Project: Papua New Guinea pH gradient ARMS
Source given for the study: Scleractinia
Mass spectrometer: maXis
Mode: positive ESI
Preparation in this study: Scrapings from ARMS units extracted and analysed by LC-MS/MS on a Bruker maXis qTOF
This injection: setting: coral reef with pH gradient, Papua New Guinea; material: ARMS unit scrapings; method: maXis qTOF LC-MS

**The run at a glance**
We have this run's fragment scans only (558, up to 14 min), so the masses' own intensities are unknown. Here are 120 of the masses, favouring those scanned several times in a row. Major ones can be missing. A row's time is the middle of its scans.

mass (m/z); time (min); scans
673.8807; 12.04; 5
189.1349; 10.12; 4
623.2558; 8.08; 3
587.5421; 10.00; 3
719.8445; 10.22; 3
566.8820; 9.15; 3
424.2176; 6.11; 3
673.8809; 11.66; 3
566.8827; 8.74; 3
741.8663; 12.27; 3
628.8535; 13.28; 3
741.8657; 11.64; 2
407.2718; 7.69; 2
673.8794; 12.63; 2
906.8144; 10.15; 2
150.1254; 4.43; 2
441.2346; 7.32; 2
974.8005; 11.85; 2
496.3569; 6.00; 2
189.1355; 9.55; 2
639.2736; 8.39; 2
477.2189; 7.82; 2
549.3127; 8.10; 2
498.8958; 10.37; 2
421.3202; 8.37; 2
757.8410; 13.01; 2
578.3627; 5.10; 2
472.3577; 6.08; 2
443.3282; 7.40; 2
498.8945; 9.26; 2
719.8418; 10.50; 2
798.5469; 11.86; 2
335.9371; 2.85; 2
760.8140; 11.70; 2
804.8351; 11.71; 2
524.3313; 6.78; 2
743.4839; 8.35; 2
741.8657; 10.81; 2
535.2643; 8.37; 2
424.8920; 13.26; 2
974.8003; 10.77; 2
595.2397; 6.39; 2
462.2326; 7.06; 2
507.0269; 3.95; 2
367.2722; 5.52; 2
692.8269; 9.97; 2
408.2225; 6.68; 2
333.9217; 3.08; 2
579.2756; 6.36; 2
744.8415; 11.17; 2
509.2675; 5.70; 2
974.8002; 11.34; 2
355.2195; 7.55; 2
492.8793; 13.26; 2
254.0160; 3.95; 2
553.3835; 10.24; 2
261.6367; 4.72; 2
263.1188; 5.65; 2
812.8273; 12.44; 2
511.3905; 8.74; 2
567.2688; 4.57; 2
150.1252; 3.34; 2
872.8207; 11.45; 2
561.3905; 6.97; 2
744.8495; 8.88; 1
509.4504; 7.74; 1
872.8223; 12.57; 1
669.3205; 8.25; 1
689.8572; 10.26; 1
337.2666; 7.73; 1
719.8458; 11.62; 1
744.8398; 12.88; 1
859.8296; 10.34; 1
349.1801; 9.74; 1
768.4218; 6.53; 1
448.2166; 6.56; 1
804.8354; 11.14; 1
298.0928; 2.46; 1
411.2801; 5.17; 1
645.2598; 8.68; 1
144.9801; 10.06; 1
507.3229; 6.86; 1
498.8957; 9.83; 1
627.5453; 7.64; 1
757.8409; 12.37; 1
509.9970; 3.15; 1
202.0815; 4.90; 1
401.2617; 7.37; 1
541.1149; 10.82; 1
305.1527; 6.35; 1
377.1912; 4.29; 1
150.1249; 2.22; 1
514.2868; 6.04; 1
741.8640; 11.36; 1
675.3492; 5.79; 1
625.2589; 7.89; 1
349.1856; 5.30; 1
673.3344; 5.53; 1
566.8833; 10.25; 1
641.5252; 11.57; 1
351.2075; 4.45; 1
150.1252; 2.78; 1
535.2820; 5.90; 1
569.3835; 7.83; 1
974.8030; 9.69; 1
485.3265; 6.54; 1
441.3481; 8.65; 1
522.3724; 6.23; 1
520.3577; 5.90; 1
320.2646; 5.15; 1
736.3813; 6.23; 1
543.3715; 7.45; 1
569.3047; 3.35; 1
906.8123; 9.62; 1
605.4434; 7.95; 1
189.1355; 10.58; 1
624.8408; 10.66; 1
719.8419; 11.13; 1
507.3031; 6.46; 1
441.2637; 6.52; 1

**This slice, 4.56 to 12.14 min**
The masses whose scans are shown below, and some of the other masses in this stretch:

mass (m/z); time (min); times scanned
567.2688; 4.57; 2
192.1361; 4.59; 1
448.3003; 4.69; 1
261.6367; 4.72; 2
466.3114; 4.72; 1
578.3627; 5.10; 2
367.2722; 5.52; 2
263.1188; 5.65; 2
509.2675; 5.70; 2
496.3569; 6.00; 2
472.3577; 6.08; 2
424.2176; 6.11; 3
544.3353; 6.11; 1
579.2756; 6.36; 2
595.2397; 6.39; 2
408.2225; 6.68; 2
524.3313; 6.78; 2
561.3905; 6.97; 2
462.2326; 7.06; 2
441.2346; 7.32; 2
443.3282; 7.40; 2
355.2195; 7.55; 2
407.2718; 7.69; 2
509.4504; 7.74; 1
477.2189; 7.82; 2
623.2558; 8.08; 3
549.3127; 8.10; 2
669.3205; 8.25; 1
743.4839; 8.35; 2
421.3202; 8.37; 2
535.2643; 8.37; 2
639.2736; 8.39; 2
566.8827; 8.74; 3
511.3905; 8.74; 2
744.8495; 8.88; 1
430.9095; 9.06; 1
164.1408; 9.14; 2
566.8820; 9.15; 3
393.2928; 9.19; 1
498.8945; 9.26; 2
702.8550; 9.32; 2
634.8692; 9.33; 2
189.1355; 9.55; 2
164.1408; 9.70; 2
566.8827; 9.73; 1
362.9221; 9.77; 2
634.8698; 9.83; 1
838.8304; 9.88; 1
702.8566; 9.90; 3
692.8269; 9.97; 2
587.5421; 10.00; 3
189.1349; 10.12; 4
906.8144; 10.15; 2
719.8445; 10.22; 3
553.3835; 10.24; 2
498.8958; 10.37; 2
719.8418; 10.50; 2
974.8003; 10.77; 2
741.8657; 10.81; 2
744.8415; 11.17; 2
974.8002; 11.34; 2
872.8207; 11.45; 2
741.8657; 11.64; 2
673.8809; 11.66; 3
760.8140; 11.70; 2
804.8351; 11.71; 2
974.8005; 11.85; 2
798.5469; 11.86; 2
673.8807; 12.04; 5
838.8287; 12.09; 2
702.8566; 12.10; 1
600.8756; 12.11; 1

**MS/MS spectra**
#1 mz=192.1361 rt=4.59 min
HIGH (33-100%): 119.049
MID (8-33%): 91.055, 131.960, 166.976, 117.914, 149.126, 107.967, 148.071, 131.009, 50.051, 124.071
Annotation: Ion formula probably C12H18NO+.
Peaks: 119.049 = C8H7O+ | 91.055 = C7H7+

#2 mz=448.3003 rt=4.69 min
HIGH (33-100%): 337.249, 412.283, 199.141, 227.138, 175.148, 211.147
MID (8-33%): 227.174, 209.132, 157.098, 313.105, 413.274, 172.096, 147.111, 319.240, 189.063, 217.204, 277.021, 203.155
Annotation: Tentatively glycocholic acid, CC(CCC(=O)NCC(=O)O)C1CCC2C3C(O)CC4CC(O)CCC4(C)C3CC(O)C12C or a related isomer (C26H43NO6, [M+H-H2O]+).

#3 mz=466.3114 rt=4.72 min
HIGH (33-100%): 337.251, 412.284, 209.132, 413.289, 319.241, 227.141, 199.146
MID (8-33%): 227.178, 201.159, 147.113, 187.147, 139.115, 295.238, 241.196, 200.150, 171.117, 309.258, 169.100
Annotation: Likely glycocholic acid, CC(CCC(=O)NCC(=O)O)C1CCC2C3C(O)CC4CC(O)CCC4(C)C3CC(O)C12C or a close isomer (C26H43NO6, [M+H]+).
Possible structures for C26H43NO6 [M+H]+ (probability): glycocholic acid, CC(CCC(=O)NCC(=O)O)C1CCC2C3C(O)CC4CC(O)CCC4(C)C3CC(O)C12C (10%) | CC(CCC(=O)NCC(=O)O)C1CCC2C3CC(O)C4CC(O)CCC4(C)C3CC(O)C12C (4%) | glycohyocholic acid, CC(CCC(=O)NCC(=O)O)C1CCC2C3C(O)C(O)C4CC(O)CCC4(C)C3CCC12C (4%) | CC(CCC(=O)NCC(=O)O)C1CCC2C3CC(O)C4C(O)CCCC4(C)C3CC(O)C12C (4%) | something else (78%)
Peaks: 413.289 = C23H41O6+ | 412.284 = C26H38NO3+ | 337.251 = C24H33O+ | 319.241 = C24H31+ | 309.258 = C23H33+ | 241.196 = C18H25+ | 227.178 = C17H23+ | 227.141 = C16H19O+ | 209.132 = C16H17+ | 199.146 = C15H19+ | 187.147 = C14H19+ | 171.117 = C13H15+ | 169.100 = C13H13+

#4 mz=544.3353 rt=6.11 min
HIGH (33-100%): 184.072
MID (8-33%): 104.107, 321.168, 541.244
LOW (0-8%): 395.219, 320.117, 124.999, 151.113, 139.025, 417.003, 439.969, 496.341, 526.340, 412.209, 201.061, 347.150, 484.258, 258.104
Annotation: Ion formula probably C28H51NO7P+.
Peaks: 395.219 = C18H36O7P+ | 184.072 = C5H15NO4P+ | 124.999 = C2H6O4P+ | 104.107 = C5H14NO+

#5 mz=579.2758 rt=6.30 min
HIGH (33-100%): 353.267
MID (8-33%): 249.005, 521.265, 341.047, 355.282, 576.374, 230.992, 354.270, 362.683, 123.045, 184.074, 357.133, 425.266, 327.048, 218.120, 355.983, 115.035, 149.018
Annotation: A weak lead: SQMG 16:0, C25H48O11S, [M+Na]+. A better scan would help confirm this.
Peaks: 357.133 = C15H26NaO6S+ | 341.047 = C9H18NaO10S+ | 123.045 = C7H7O2+ | 115.035 = C3H8NaO3+

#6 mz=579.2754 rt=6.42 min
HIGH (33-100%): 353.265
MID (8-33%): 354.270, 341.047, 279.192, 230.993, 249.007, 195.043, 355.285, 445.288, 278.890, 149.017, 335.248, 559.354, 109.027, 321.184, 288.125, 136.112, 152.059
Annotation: A weak lead: SQMG 16:0, C25H48O11S, [M+Na]+. A better scan would help confirm this.
Peaks: 355.285 = C21H39O4+ | 341.047 = C9H18NaO10S+ | 321.184 = C17H30NaO2S+ | 249.007 = C8H9O7S+

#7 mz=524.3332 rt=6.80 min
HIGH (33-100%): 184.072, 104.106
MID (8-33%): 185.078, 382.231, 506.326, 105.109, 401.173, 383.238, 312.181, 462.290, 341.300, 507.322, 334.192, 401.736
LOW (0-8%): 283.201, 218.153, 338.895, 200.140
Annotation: Ion formula probably C25H51NO8P+.
Peaks: 506.326 = C25H49NO7P+ | 382.231 = C17H37NO6P+ | 341.300 = C21H41O3+ | 283.201 = C13H32O4P+ | 218.153 = C14H20NO+ | 184.072 = C5H15NO4P+ | 104.106 = C5H14NO+

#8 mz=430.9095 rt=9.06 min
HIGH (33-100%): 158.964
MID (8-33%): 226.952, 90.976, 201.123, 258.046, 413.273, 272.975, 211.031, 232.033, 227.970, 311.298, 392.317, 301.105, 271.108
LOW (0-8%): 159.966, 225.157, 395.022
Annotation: Likely inorganic or metal-containing ion. A better scan would help confirm this.

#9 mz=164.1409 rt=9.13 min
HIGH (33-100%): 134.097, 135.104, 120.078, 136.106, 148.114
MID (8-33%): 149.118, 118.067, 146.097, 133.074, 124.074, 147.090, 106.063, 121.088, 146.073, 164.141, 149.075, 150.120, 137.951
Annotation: Likely formula C11H17N ([M+H]+, ion C11H18N+).

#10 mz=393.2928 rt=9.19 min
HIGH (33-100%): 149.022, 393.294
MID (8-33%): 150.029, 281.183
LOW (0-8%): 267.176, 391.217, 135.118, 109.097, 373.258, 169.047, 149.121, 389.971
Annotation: Likely formula C22H42O4 ([M+Na]+, ion C22H42NaO4+).

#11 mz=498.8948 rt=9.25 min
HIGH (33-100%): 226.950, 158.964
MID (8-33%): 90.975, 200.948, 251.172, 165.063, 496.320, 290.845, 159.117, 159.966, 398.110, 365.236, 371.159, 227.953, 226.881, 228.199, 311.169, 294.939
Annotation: Likely inorganic or metal-containing ion. A better scan would help confirm this.

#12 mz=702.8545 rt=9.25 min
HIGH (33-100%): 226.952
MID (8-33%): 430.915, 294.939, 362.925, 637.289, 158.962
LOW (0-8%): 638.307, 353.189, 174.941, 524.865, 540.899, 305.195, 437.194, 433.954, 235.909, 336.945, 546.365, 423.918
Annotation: Reads as salt cluster ion (C7H14O21P2Na9+). A better scan would help confirm this.

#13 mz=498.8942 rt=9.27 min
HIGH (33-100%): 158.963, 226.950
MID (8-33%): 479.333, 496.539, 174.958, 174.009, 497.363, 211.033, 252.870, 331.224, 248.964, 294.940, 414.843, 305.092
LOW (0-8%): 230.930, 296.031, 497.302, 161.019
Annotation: Likely inorganic or metal-containing ion. A better scan would help confirm this.

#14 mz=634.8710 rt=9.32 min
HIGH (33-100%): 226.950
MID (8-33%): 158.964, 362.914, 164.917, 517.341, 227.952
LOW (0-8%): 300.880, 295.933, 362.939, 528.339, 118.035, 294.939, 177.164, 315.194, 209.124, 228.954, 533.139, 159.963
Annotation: Likely salt cluster ion. A better scan would help confirm this.

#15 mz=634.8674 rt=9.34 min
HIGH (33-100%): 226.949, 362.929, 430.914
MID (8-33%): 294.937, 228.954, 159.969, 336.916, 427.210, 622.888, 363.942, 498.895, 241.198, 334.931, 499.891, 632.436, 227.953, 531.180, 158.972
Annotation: Likely inorganic or metal-containing ion. A better scan would help confirm this.

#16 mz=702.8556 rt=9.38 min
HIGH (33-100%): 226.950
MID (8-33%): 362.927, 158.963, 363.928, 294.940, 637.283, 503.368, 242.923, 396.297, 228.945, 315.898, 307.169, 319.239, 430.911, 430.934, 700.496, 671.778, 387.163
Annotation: Reads as salt cluster ion (C7H14O21P2Na9+). A better scan would help confirm this.

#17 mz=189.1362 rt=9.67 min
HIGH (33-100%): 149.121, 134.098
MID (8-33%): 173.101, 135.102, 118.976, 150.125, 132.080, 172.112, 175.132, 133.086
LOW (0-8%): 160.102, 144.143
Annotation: The ion is C12H17N2+. Much of the strong signal is not assigned to this ion.

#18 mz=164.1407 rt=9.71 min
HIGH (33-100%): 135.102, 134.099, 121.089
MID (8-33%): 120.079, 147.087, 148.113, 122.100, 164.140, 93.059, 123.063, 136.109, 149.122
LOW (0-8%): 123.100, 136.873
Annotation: Likely formula C11H17N ([M+H]+, ion C11H18N+). Much of the strong signal is not assigned to this ion.

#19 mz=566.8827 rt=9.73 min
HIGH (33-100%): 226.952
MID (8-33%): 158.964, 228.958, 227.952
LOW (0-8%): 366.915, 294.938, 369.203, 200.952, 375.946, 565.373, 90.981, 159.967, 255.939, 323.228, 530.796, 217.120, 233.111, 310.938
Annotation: Likely inorganic or metal-containing ion. A better scan would help confirm this.

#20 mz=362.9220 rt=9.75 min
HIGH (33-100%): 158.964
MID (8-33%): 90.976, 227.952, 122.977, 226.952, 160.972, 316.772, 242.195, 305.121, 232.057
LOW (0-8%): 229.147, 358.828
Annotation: Likely inorganic or metal-containing ion. A better scan would help confirm this.

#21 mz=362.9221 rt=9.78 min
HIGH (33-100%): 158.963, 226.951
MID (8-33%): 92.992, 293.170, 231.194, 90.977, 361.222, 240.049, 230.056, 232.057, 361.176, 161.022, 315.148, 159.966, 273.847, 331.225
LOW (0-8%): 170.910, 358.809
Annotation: Likely inorganic or metal-containing ion. A better scan would help confirm this.

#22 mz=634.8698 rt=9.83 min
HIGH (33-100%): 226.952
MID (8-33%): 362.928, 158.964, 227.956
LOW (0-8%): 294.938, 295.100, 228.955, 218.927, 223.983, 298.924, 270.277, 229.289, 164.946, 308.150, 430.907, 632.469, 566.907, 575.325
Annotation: Likely inorganic or metal-containing ion. A better scan would help confirm this.

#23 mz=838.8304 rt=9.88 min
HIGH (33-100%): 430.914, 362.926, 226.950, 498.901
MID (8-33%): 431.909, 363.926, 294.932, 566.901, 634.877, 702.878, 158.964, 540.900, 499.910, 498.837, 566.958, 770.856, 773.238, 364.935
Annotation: Reads as salt cluster ion (C12H8O20F6Na11+). A better scan would help confirm this.

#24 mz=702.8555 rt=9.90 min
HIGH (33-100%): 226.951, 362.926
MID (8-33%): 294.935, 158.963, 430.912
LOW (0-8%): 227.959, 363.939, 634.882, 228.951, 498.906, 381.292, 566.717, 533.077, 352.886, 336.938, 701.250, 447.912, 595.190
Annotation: Reads as salt cluster ion (C7H14O21P2Na9+).

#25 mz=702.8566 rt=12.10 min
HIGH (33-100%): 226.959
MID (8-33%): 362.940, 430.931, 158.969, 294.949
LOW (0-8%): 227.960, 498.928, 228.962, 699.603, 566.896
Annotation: Reads as salt cluster ion (C7H14O21P2Na9+). A better scan would help confirm this.

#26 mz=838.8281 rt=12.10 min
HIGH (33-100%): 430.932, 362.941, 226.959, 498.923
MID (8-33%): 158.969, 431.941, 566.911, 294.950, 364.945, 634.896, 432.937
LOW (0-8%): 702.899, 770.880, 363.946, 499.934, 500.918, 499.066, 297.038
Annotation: Reads as salt cluster ion (C9H8O17F12P2Na7+). A better scan would help confirm this.

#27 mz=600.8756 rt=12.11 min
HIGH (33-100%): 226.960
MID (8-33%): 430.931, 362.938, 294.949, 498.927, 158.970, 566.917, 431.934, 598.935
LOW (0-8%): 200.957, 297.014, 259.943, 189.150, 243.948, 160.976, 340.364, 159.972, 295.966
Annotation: Likely inorganic or metal-containing ion.

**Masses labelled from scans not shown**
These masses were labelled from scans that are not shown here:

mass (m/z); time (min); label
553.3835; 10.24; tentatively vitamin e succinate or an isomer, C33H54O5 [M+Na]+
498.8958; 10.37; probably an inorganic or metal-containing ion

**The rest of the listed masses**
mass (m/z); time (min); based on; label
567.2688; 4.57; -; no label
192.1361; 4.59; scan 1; tentatively C12H18NO+
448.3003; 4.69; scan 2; tentatively glycocholic acid or an isomer, C26H43NO6 [M+H-H2O]+
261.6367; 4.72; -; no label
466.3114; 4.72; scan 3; likely glycocholic acid or an isomer, C26H43NO6 [M+H]+
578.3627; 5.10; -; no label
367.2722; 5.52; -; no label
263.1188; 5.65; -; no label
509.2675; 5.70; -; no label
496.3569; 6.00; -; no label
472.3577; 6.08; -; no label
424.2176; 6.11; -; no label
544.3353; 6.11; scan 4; tentatively C28H51NO7P+
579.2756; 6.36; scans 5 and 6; tentatively SQMG 16:0, C25H48O11S [M+Na]+
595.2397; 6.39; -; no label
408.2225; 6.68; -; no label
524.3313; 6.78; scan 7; tentatively C25H51NO8P+
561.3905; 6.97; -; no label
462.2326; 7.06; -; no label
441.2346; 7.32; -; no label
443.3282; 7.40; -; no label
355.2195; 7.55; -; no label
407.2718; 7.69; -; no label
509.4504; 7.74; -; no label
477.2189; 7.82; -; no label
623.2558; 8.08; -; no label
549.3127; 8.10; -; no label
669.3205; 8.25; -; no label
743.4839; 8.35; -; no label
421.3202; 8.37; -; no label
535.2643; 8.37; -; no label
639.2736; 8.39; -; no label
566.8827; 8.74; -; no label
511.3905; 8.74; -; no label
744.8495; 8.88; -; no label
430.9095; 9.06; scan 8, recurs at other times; probably an inorganic or metal-containing ion (perhaps background, or a peak's tail)
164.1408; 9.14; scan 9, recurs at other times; probably C11H17N [M+H]+ (perhaps background, or a peak's tail)
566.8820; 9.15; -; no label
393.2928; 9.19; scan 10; probably C22H42O4 [M+Na]+
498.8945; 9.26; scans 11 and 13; probably an inorganic or metal-containing ion
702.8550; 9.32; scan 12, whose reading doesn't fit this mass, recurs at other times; no label (perhaps background, or a peak's tail)
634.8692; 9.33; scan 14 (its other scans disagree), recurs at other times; probably a salt cluster ion (perhaps background, or a peak's tail)
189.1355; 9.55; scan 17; probably C12H17N2+ (the spectrum may be mixed)
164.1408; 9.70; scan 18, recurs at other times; probably C11H17N [M+H]+ (the spectrum may be mixed) (perhaps background, or a peak's tail)
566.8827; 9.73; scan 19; probably an inorganic or metal-containing ion
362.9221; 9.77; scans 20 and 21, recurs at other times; probably an inorganic or metal-containing ion (perhaps background, or a peak's tail)
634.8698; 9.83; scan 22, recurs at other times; probably an inorganic or metal-containing ion (perhaps background, or a peak's tail)
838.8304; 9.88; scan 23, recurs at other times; probably a salt cluster ion (perhaps background, or a peak's tail)
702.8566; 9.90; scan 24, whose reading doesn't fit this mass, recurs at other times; no label (perhaps background, or a peak's tail)
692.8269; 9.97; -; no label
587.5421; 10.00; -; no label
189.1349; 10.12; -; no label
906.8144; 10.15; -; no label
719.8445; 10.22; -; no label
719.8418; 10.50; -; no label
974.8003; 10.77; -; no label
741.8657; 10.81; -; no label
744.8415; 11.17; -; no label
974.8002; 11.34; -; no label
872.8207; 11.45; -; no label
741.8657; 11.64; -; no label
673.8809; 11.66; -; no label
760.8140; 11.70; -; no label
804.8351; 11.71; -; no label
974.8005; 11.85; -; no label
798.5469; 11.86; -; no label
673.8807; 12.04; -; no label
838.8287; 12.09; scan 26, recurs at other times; probably a salt cluster ion (perhaps background, or a peak's tail)
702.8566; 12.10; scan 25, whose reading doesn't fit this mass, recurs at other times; no label (perhaps background, or a peak's tail)
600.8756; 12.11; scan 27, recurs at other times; probably an inorganic or metal-containing ion (perhaps background, or a peak's tail)